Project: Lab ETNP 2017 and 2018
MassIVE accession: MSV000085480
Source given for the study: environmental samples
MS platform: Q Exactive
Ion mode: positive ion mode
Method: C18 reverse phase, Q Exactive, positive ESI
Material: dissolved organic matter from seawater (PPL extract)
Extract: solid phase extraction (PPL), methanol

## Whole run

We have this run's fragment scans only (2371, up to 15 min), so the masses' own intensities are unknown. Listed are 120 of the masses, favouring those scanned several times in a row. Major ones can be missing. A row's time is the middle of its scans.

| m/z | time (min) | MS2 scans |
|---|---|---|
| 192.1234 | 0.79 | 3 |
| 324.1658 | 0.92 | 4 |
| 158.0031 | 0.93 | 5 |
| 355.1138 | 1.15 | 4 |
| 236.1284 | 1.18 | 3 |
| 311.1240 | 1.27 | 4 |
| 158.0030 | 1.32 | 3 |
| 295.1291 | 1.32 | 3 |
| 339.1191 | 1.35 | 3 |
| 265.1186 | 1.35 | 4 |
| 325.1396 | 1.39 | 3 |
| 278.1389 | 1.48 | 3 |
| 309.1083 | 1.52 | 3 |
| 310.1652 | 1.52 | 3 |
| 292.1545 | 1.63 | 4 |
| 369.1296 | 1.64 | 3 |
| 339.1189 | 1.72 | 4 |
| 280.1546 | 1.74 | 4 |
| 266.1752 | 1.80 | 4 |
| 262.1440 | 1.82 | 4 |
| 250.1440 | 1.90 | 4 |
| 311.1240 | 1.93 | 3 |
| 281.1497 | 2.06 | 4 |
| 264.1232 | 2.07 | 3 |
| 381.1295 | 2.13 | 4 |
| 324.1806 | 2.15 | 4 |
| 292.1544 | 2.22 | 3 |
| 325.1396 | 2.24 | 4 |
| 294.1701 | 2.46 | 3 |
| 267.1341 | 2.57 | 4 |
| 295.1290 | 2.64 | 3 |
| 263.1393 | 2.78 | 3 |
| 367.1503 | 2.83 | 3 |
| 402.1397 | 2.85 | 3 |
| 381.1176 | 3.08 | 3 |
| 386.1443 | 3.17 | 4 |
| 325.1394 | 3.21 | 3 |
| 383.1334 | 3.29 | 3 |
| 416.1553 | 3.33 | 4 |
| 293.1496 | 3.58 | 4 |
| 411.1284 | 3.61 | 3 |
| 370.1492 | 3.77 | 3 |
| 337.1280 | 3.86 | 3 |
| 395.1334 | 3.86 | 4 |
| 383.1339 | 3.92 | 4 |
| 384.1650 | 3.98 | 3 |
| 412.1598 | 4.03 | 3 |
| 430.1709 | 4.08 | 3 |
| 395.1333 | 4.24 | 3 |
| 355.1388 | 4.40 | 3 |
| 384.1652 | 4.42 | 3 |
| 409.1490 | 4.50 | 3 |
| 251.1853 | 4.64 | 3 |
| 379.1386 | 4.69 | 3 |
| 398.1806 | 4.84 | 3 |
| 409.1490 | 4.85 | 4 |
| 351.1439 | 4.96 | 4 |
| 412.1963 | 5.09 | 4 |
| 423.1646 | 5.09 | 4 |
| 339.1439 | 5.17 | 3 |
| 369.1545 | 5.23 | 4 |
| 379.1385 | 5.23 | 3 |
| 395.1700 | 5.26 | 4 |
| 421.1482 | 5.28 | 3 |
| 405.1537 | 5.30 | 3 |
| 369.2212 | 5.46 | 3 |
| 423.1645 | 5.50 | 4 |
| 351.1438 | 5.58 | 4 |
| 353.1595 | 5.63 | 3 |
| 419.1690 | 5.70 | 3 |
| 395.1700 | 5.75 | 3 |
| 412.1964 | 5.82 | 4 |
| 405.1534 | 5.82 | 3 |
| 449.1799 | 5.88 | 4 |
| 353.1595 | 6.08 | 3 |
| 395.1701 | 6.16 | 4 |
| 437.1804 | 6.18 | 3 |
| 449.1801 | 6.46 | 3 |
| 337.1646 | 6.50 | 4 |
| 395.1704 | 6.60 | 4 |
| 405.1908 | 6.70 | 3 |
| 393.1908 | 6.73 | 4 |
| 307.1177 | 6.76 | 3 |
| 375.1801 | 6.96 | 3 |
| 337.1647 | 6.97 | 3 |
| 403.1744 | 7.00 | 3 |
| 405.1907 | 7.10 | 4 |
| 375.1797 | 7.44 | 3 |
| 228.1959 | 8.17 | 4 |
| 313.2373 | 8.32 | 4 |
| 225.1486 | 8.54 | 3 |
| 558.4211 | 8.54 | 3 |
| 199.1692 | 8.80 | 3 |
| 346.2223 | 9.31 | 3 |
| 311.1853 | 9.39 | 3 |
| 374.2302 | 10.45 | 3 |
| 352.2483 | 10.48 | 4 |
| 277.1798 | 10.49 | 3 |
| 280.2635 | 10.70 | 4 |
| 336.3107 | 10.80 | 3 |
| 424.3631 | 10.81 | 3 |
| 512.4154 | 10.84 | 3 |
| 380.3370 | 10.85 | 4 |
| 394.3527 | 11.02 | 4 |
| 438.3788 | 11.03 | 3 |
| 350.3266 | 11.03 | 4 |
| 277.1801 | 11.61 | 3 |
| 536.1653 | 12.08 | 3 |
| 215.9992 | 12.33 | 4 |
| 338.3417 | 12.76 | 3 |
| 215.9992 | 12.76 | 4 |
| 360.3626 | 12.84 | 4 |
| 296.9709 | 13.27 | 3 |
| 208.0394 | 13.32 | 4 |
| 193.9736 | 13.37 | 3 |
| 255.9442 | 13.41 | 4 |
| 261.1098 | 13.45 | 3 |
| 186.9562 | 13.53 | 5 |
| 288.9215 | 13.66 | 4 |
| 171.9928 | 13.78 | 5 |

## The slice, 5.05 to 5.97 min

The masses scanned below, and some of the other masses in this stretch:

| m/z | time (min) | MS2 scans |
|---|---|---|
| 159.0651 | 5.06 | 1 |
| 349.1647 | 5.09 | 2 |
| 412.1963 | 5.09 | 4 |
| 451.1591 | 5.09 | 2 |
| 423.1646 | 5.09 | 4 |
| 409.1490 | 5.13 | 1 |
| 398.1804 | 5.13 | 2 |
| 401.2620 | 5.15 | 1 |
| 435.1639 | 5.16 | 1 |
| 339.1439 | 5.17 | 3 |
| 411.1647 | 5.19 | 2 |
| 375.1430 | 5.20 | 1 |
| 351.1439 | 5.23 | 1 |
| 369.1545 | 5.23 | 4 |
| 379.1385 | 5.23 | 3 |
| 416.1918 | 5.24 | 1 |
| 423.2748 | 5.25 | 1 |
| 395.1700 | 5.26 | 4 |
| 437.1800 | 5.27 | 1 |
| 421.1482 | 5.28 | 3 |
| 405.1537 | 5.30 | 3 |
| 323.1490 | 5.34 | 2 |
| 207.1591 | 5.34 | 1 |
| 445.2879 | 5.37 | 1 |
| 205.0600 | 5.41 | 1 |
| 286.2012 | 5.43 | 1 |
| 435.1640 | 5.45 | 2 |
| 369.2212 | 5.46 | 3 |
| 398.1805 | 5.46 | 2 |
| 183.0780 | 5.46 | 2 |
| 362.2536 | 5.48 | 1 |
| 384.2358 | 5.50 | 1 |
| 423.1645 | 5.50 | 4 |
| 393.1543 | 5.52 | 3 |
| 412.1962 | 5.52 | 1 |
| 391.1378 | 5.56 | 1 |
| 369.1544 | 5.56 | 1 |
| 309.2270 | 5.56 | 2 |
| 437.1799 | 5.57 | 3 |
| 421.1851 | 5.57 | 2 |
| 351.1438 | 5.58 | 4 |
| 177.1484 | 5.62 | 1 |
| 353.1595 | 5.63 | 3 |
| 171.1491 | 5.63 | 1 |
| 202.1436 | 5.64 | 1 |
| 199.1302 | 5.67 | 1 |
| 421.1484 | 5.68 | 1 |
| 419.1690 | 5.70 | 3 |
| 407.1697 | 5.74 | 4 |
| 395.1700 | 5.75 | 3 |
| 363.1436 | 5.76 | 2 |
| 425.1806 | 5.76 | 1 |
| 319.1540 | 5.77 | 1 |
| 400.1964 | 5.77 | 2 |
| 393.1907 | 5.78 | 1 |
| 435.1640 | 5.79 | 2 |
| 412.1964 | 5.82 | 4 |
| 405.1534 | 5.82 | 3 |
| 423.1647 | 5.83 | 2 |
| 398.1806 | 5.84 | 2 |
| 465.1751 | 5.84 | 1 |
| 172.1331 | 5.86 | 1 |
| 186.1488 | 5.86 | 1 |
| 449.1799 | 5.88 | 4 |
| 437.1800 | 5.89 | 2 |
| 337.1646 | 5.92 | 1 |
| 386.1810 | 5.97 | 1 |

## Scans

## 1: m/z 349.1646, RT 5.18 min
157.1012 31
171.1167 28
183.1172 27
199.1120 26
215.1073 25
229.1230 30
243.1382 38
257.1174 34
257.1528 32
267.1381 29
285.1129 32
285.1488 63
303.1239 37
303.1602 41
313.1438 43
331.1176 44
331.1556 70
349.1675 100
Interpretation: Likely formula C19H24O6 ([M+H]+, ion C19H25O6+).
Assigned peaks:
157.1012 = C12H13+
171.1167 = C13H15+
183.1172 = C14H15+
199.1120 = C14H15O+
215.1073 = C14H15O2+
229.1230 = C15H17O2+
243.1382 = C16H19O2+
257.1174 = C16H17O3+
257.1528 = C17H21O2+
267.1381 = C18H19O2+
285.1129 = C17H17O4+
285.1488 = C18H21O3+
313.1438 = C19H21O4+
349.1675 = C19H25O6+ precursor

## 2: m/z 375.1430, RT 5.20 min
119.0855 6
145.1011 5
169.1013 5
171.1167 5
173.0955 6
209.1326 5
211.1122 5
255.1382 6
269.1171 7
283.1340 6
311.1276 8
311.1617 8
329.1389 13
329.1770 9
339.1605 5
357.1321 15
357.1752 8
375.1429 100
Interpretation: Likely formula C20H22O7 ([M+H]+, ion C20H23O7+). This scan alone may not settle the call.
Assigned peaks:
119.0855 = C9H11+
145.1011 = C11H13+
169.1013 = C13H13+
171.1167 = C13H15+
173.0955 = C12H13O+
209.1326 = C16H17+
211.1122 = C15H15O+
255.1382 = C17H19O2+
269.1171 = C17H17O3+
311.1276 = C19H19O4+
329.1389 = C19H21O5+
375.1429 = C20H23O7+ precursor

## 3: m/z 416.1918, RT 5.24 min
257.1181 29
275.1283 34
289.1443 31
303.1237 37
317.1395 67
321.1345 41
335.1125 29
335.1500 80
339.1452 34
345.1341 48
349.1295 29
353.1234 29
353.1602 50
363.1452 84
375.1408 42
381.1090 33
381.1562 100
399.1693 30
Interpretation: Likely formula C19H26O9 ([M+NH4]+, ion C19H30NO9+).

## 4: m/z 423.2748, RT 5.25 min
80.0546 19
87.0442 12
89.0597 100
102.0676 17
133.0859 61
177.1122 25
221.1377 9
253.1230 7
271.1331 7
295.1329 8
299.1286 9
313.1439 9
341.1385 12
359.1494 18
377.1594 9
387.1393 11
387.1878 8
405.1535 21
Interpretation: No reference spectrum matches. Candidate ion formulas, none certain: C24H39O6+ 0.10. Low-mass fragments fit 133.0859 C6H13O3+, 89.0597 C4H9O2+, 87.0442 C4H7O2+. Often a marker: 133.0859 (polyethylene glycol unit), 89.0597 (polyethylene glycol unit); isomers are possible.

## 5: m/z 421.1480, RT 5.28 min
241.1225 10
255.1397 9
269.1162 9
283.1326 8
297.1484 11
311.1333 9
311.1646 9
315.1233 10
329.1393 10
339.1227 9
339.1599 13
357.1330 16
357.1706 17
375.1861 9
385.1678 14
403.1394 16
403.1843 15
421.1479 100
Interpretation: Elutes with scan 3, and together they fit one molecule, C19H26O9, as [M+NH4]+ there and [M+Na]+ here. Without that clue: Ion formula probably C21H25O9+. This scan alone may not settle the call.
Assigned peaks:
241.1225 = C16H17O2+
283.1326 = C18H19O3+
297.1484 = C19H21O3+
315.1233 = C18H19O5+
329.1393 = C19H21O5+
339.1227 = C20H19O5+
357.1330 = C20H21O6+
403.1394 = C21H23O8+
421.1479 = C21H25O9+ precursor

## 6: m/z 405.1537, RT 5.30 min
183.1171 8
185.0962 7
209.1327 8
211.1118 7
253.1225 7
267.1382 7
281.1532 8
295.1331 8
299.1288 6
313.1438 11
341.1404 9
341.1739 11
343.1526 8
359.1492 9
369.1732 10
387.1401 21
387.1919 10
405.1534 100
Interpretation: Probably not a sample metabolite as such: calcium adduct ion, CaC15H29N2O8+.

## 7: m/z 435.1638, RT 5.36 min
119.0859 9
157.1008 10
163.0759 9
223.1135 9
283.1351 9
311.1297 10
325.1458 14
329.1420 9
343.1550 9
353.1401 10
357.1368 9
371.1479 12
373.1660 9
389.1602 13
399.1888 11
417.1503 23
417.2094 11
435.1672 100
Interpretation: Composition C22H27O9+; not identified further. This scan alone may not settle the call.

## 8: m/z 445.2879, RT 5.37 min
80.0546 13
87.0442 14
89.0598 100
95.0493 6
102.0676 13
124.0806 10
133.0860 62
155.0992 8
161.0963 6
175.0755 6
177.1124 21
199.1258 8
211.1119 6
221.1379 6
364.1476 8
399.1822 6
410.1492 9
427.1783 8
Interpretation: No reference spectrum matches. No confident formula. Low-mass fragments fit 133.0860 C6H13O3+, 95.0493 C6H7O+, 89.0598 C4H9O2+, 87.0442 C4H7O2+. Often a marker: 133.0860 (polyethylene glycol unit), 89.0598 (polyethylene glycol unit); isomers are possible.

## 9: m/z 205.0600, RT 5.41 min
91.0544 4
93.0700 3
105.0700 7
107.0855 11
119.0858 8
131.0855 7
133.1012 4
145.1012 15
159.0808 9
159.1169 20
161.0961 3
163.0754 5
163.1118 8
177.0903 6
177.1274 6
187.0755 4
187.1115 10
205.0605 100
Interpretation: Composition C6H15NaO4P+; not identified further. Another ion of the same compound would help confirm this.

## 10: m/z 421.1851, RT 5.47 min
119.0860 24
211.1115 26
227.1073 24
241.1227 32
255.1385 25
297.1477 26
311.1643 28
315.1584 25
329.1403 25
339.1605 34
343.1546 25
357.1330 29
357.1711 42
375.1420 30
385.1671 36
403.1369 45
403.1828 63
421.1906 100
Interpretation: Likely formula C22H28O8 ([M+H]+, ion C22H29O8+). This scan alone may not settle the call.
Assigned peaks:
119.0860 = C9H11+
211.1115 = C15H15O+
227.1073 = C15H15O2+
241.1227 = C16H17O2+
255.1385 = C17H19O2+
297.1477 = C19H21O3+
311.1643 = C20H23O3+
315.1584 = C19H23O4+
343.1546 = C20H23O5+
357.1330 = C20H21O6+
421.1906 = C22H29O8+ precursor

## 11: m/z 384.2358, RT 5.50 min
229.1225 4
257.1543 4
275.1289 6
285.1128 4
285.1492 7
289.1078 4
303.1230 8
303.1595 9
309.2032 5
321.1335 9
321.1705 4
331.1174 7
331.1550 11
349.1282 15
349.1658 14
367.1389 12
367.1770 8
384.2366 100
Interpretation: Composition C18H35NNaO6+; not identified further. Another ion of the same compound would help confirm this.

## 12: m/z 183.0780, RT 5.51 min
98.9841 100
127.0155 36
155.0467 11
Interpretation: C6H15O4P, seen as [M+H]+; assigned to Triethyl phosphate, CCOP(=O)(OCC)OCC. Class: Organic phosphoric acids and derivatives.
Assigned peaks:
98.9841 = H4O4P+
127.0155 = C2H8O4P+
155.0467 = C4H12O4P+
Structure candidates for C6H15O4P [M+H]+, most likely first:
Triethyl phosphate, CCOP(=O)(OCC)OCC (0.98)
other (0.02)

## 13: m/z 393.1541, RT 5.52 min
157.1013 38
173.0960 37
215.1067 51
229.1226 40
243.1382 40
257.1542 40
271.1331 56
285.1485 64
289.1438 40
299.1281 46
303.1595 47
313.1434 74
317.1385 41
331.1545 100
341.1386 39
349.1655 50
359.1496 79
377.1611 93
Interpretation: Ion formula probably C20H25O8+.
Assigned peaks:
157.1013 = C12H13+
173.0960 = C12H13O+
215.1067 = C14H15O2+
229.1226 = C15H17O2+
243.1382 = C16H19O2+
257.1542 = C17H21O2+
271.1331 = C17H19O3+
285.1485 = C18H21O3+
289.1438 = C17H21O4+
299.1281 = C18H19O4+
303.1595 = C18H23O4+
313.1434 = C19H21O4+
317.1385 = C18H21O5+
331.1545 = C19H23O5+
349.1655 = C19H25O6+

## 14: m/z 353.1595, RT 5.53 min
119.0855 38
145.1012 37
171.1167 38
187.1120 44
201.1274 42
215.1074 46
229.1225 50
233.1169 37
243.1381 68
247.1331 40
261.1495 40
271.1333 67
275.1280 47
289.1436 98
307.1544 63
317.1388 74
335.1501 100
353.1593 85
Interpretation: Likely formula C18H24O7 ([M+H]+, ion C18H25O7+).
Assigned peaks:
119.0855 = C9H11+
145.1012 = C11H13+
171.1167 = C13H15+
187.1120 = C13H15O+
201.1274 = C14H17O+
215.1074 = C14H15O2+
229.1225 = C15H17O2+
233.1169 = C14H17O3+
243.1381 = C16H19O2+
247.1331 = C15H19O3+
261.1495 = C16H21O3+
271.1333 = C17H19O3+
275.1280 = C16H19O4+
289.1436 = C17H21O4+
307.1544 = C17H23O5+
317.1388 = C18H21O5+
353.1593 = C18H25O7+ precursor

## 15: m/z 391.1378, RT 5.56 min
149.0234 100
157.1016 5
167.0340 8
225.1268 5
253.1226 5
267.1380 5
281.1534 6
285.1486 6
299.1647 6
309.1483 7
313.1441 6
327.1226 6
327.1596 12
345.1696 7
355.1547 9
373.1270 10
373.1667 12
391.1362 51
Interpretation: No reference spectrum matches. Candidate ion formulas, none certain: C20H23O8+ 0.64. If right, neutral C20H22O8, [M+H]+. If C20H23O8+: assigned product ions: 327.1226 C19H19O5+, 313.1441 C19H21O4+, 285.1486 C18H21O3+, 267.1380 C18H19O2+, 253.1226 C17H17O2+, 225.1268 C16H17O+, 167.0340 C8H7O4+, 157.1016 C12H13+, 149.0234 C8H5O3+.

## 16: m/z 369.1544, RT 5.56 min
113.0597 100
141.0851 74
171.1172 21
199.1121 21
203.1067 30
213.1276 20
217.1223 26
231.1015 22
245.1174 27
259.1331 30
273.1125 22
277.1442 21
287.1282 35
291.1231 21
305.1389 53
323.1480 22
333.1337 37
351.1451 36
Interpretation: Likely formula C18H24O8 ([M+H]+, ion C18H25O8+).
Assigned peaks:
113.0597 = C6H9O2+
171.1172 = C13H15+
199.1121 = C14H15O+
203.1067 = C13H15O2+
213.1276 = C15H17O+
217.1223 = C14H17O2+
231.1015 = C14H15O3+
245.1174 = C15H17O3+
259.1331 = C16H19O3+
273.1125 = C16H17O4+
277.1442 = C16H21O4+
287.1282 = C17H19O4+
291.1231 = C16H19O5+
305.1389 = C17H21O5+
323.1480 = C17H23O6+
333.1337 = C18H21O6+

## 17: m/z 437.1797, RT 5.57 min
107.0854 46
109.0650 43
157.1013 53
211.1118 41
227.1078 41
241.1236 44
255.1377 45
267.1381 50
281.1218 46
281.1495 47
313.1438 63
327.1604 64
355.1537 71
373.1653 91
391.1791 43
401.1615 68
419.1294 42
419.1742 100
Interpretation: Likely formula C22H28O9 ([M+H]+, ion C22H29O9+).
Assigned peaks:
107.0854 = C8H11+
109.0650 = C7H9O+
157.1013 = C12H13+
211.1118 = C15H15O+
255.1377 = C17H19O2+
267.1381 = C18H19O2+
313.1438 = C19H21O4+
355.1537 = C21H23O5+
373.1653 = C21H25O6+

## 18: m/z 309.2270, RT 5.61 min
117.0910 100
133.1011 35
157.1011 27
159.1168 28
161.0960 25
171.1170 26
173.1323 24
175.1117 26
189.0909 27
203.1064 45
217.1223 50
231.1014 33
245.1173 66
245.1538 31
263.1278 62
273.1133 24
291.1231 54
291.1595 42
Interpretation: Likely formula C15H32O6 ([M+H]+, ion C15H33O6+). Some main peaks are unassigned, so the spectrum may be mixed.

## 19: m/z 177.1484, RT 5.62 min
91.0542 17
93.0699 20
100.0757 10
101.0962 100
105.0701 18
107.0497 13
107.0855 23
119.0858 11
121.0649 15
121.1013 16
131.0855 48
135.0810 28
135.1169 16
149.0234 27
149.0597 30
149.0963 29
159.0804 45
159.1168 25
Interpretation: Likely formula C9H20O3 ([M+H]+, ion C9H21O3+).

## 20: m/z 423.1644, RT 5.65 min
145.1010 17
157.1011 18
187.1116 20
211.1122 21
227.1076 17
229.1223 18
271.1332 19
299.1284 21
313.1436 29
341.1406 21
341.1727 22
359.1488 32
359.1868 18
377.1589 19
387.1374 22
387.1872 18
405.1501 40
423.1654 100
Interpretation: Likely formula C21H26O9 ([M+H]+, ion C21H27O9+). Class: Prenol lipids.
Assigned peaks:
145.1010 = C11H13+
157.1011 = C12H13+
187.1116 = C13H15O+
211.1122 = C15H15O+
227.1076 = C15H15O2+
229.1223 = C15H17O2+
271.1332 = C17H19O3+
299.1284 = C18H19O4+
313.1436 = C19H21O4+
359.1488 = C20H23O6+
377.1589 = C20H25O7+
423.1654 = C21H27O9+ precursor

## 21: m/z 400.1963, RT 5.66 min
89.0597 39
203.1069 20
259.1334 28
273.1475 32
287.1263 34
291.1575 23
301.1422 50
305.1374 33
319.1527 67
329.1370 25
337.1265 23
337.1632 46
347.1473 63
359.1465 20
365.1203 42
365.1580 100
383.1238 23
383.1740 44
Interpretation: Likely formula C19H26O8 ([M+NH4]+, ion C19H30NO8+).

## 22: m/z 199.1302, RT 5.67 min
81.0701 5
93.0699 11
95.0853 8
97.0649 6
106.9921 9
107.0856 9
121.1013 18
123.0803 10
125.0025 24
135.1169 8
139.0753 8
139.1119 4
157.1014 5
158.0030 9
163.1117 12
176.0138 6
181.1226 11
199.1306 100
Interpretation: Appears at about the same time as scan 19, and together they fit one molecule, C9H20O3, as [M+H]+ there and [M+Na]+ here. The ion is then C9H20NaO3+.

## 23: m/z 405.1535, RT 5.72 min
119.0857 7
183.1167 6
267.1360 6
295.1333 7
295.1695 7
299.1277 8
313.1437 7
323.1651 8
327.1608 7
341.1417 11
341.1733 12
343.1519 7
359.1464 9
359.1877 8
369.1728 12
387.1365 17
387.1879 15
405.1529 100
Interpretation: Appears at about the same time as scan 21, and the two masses fit one molecule, C19H26O8, as [M+NH4]+ there and [M+Na]+ here. Without that clue: Reads as metal adduct ion.

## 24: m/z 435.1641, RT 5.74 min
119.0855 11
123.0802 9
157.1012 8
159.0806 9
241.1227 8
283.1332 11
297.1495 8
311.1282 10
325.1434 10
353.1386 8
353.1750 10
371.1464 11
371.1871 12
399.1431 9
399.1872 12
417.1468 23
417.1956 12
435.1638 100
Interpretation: Ion formula probably C22H27O9+. This scan alone may not settle the call.
Assigned peaks:
119.0855 = C9H11+
123.0802 = C8H11O+
157.1012 = C12H13+
159.0806 = C11H11O+
241.1227 = C16H17O2+
283.1332 = C18H19O3+
297.1495 = C19H21O3+
311.1282 = C19H19O4+
325.1434 = C20H21O4+
353.1386 = C21H21O5+
399.1431 = C22H23O7+
435.1638 = C22H27O9+ precursor

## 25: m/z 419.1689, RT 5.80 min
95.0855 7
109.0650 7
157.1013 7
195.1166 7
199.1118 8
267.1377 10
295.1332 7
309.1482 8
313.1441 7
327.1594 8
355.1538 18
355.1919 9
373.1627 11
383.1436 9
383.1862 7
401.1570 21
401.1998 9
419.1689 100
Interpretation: Ion formula probably C22H27O8+.
Assigned peaks:
95.0855 = C7H11+
109.0650 = C7H9O+
157.1013 = C12H13+
195.1166 = C15H15+
199.1118 = C14H15O+
267.1377 = C18H19O2+
295.1332 = C19H19O3+
309.1482 = C20H21O3+
313.1441 = C19H21O4+
327.1594 = C20H23O4+
355.1538 = C21H23O5+
419.1689 = C22H27O8+ precursor

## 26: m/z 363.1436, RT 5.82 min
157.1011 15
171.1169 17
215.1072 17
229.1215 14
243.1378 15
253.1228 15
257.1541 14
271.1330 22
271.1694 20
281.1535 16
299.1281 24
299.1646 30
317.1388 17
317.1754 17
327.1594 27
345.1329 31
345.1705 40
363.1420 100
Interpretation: Likely formula C19H22O7 ([M+H]+, ion C19H23O7+).
Assigned peaks:
157.1011 = C12H13+
171.1169 = C13H15+
215.1072 = C14H15O2+
229.1215 = C15H17O2+
243.1378 = C16H19O2+
253.1228 = C17H17O2+
257.1541 = C17H21O2+
271.1330 = C17H19O3+
299.1281 = C18H19O4+
317.1388 = C18H21O5+
345.1329 = C19H21O6+
363.1420 = C19H23O7+ precursor

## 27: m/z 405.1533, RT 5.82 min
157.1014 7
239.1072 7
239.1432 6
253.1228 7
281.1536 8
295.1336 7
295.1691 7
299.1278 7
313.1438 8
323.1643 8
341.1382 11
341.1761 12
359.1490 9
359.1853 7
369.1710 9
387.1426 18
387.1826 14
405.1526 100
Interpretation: Elutes with scan 21, and the two masses fit one molecule, C19H26O8, as [M+NH4]+ there and [M+Na]+ here. From this scan alone: Composition C21H25O8+; not identified further. This scan alone may not settle the call.
Assigned peaks:
157.1014 = C12H13+
239.1072 = C16H15O2+
239.1432 = C17H19O+
253.1228 = C17H17O2+
281.1536 = C19H21O2+
295.1336 = C19H19O3+
299.1278 = C18H19O4+
313.1438 = C19H21O4+
341.1382 = C20H21O5+
359.1490 = C20H23O6+
405.1526 = C21H25O8+ precursor

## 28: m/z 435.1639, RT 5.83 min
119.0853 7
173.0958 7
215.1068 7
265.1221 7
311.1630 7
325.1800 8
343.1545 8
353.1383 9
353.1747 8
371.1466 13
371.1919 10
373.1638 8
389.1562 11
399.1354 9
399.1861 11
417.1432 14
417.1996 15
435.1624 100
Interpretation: Ion formula probably C22H27O9+. This scan alone may not settle the call.
Assigned peaks:
119.0853 = C9H11+
173.0958 = C12H13O+
215.1068 = C14H15O2+
265.1221 = C18H17O2+
343.1545 = C20H23O5+
353.1383 = C21H21O5+
373.1638 = C21H25O6+
435.1624 = C22H27O9+ precursor

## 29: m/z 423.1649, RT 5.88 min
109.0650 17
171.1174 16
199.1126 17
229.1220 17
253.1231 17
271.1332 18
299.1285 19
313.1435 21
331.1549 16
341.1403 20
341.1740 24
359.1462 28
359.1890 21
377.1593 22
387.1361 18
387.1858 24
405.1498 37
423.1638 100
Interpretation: Ion formula probably C21H27O9+.
Assigned peaks:
109.0650 = C7H9O+
171.1174 = C13H15+
199.1126 = C14H15O+
229.1220 = C15H17O2+
253.1231 = C17H17O2+
271.1332 = C17H19O3+
299.1285 = C18H19O4+
313.1435 = C19H21O4+
331.1549 = C19H23O5+
377.1593 = C20H25O7+
423.1638 = C21H27O9+ precursor
Structure candidates for C21H26O9 [M+H]+, most likely first:
COC1C(=O)OC2OC34C(=O)OC5CC(C(C)(C)C)C21C53CC1OC(=O)C(C)C14O (0.07)
CC1=CC(=O)C(O)C2(C)C1CC1OC(=O)C(OC=O)C3C(C)C(O)C4(O)OCC13C42 (0.05)
other (0.88)

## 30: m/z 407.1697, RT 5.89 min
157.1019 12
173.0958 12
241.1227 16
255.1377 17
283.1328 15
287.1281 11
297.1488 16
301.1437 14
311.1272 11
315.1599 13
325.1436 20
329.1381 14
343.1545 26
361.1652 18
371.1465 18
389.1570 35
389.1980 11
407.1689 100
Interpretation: Likely formula C21H26O8 ([M+H]+, ion C21H27O8+).
Assigned peaks:
157.1019 = C12H13+
173.0958 = C12H13O+
241.1227 = C16H17O2+
255.1377 = C17H19O2+
283.1328 = C18H19O3+
287.1281 = C17H19O4+
297.1488 = C19H21O3+
301.1437 = C18H21O4+
311.1272 = C19H19O4+
315.1599 = C19H23O4+
325.1436 = C20H21O4+
329.1381 = C19H21O5+
343.1545 = C20H23O5+
361.1652 = C20H25O6+
407.1689 = C21H27O8+ precursor

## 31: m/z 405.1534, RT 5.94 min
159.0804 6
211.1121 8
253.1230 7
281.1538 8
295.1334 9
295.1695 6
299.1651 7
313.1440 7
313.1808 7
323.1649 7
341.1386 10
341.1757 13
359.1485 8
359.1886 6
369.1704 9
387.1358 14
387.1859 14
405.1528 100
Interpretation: This mass peaks at the same time as that of scan 21, and the two masses fit one molecule, C19H26O8, as [M+NH4]+ there and [M+Na]+ here. Going by this scan only: Ion formula probably C21H25O8+. This scan alone may not settle the call.
Assigned peaks:
159.0804 = C11H11O+
211.1121 = C15H15O+
253.1230 = C17H17O2+
281.1538 = C19H21O2+
295.1334 = C19H19O3+
299.1651 = C19H23O3+
313.1440 = C19H21O4+
341.1386 = C20H21O5+
359.1485 = C20H23O6+
405.1528 = C21H25O8+ precursor

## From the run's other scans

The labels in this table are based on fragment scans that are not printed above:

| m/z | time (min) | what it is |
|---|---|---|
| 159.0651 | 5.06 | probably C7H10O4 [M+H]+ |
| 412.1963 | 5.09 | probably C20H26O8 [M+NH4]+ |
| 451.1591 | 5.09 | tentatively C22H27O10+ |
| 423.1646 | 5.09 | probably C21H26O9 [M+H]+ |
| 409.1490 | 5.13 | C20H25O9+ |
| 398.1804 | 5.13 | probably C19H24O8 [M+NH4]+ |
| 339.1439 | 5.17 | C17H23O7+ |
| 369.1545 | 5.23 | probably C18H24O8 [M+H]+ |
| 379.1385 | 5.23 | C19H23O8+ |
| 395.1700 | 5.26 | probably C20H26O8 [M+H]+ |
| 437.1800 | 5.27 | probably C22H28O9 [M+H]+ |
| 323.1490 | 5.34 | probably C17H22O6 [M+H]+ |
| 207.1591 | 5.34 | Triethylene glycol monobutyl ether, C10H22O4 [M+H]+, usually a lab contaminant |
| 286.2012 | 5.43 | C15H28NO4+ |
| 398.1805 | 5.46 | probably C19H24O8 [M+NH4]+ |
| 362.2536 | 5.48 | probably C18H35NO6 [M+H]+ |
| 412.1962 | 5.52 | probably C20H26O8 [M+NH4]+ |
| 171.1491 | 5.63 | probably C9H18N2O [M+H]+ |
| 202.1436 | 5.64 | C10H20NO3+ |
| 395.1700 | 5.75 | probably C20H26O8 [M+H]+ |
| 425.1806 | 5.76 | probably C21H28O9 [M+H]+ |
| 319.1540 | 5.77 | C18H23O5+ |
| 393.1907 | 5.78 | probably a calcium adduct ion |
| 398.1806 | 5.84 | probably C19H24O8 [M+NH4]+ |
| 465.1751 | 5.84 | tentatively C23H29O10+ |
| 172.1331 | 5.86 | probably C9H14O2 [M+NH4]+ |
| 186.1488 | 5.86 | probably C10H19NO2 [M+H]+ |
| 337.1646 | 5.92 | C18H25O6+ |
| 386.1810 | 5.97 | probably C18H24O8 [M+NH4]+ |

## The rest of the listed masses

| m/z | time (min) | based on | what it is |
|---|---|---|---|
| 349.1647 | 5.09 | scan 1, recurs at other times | probably C19H24O6 [M+H]+ (perhaps background, or a peak's tail) |
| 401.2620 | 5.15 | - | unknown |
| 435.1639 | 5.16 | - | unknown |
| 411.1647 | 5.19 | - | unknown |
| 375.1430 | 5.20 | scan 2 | probably C20H22O7 [M+H]+ |
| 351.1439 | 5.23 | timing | probably [M+H-H2O]+ of the molecule that gives 369.1545 (C18H24O8) |
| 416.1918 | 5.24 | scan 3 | probably C19H26O9 [M+NH4]+ |
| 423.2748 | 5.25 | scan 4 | unknown |
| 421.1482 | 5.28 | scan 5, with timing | tentatively C21H25O9+, though it may just be [M+Na]+ of the molecule that gives 416.1918 (C19H26O9) |
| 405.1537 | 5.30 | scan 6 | probably a calcium adduct ion |
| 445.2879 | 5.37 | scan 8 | unknown |
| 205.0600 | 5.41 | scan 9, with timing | probably [M+Na]+ of the molecule that gives 183.0780 (Triethyl phosphate), usually a lab contaminant |
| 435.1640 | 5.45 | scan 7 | probably C22H27O9+ |
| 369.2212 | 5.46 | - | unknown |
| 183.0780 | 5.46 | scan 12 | Triethyl phosphate, C6H15O4P [M+H]+, usually a lab contaminant |
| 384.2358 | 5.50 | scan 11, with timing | probably [M+Na]+ of the molecule that gives 362.2536 (C18H35NO6) |
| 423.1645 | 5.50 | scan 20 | probably C21H26O9 [M+H]+ |
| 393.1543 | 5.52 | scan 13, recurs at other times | tentatively C20H25O8+ (perhaps background, or a peak's tail) |
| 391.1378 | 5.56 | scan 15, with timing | probably [M+Na]+ of the molecule that gives 369.1544 (C18H24O8) |
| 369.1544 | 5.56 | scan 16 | probably C18H24O8 [M+H]+ |
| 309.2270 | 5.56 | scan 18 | probably C15H32O6 [M+H]+ (the spectrum may be mixed) |
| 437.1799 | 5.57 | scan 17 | probably C22H28O9 [M+H]+ |
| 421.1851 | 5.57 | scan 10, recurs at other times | probably C22H28O8 [M+H]+ (perhaps background, or a peak's tail) |
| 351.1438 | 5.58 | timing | probably [M+H-H2O]+ of the molecule that gives 369.1544 (C18H24O8) |
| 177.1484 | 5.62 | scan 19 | probably C9H20O3 [M+H]+ |
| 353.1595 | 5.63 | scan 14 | probably C18H24O7 [M+H]+ |
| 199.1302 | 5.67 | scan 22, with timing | probably [M+Na]+ of the molecule that gives 177.1484 (C9H20O3) |
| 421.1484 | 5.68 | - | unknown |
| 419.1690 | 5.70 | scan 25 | tentatively C22H27O8+ |
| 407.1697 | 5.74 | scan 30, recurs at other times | probably C21H26O8 [M+H]+ (perhaps background, or a peak's tail) |
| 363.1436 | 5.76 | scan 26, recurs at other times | probably C19H22O7 [M+H]+ (perhaps background, or a peak's tail) |
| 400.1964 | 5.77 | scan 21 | probably C19H26O8 [M+NH4]+ |
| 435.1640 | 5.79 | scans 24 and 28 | tentatively C22H27O9+ |
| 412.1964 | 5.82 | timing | probably [M+NH4]+ of the molecule that gives 395.1700 (C20H26O8) |
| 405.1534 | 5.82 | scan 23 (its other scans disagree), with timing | probably [M+Na]+ of the molecule that gives 400.1964 (C19H26O8) |
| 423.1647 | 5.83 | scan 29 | tentatively C21H27O9+ |
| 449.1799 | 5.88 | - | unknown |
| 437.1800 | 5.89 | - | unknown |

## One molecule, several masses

- At 5.23 min, 2 masses probably come from one molecule, C18H24O8: 369.1545 [M+H]+ and 351.1439 [M+H-H2O]+.
- At 5.46 min, 2 masses probably come from one molecule, Triethyl phosphate (C6H15O4P), usually a lab contaminant: 183.0780 [M+H]+ and 205.0600 [M+Na]+.
- At 5.48 min, 2 masses probably come from one molecule, C18H35NO6: 362.2536 [M+H]+ and 384.2358 [M+Na]+.
- At 5.56 min, 3 masses probably come from one molecule, C18H24O8: 369.1544 [M+H]+, 391.1378 [M+Na]+ and 351.1438 [M+H-H2O]+.
- At 5.62 min, 2 masses probably come from one molecule, C9H20O3: 177.1484 [M+H]+ and 199.1302 [M+Na]+.
- At 5.75 min, 2 masses probably come from one molecule, C20H26O8: 395.1700 [M+H]+ and 412.1964 [M+NH4]+.
- At 5.77 min, 2 masses probably come from one molecule, C19H26O8: 400.1964 [M+NH4]+ and 405.1534 [M+Na]+.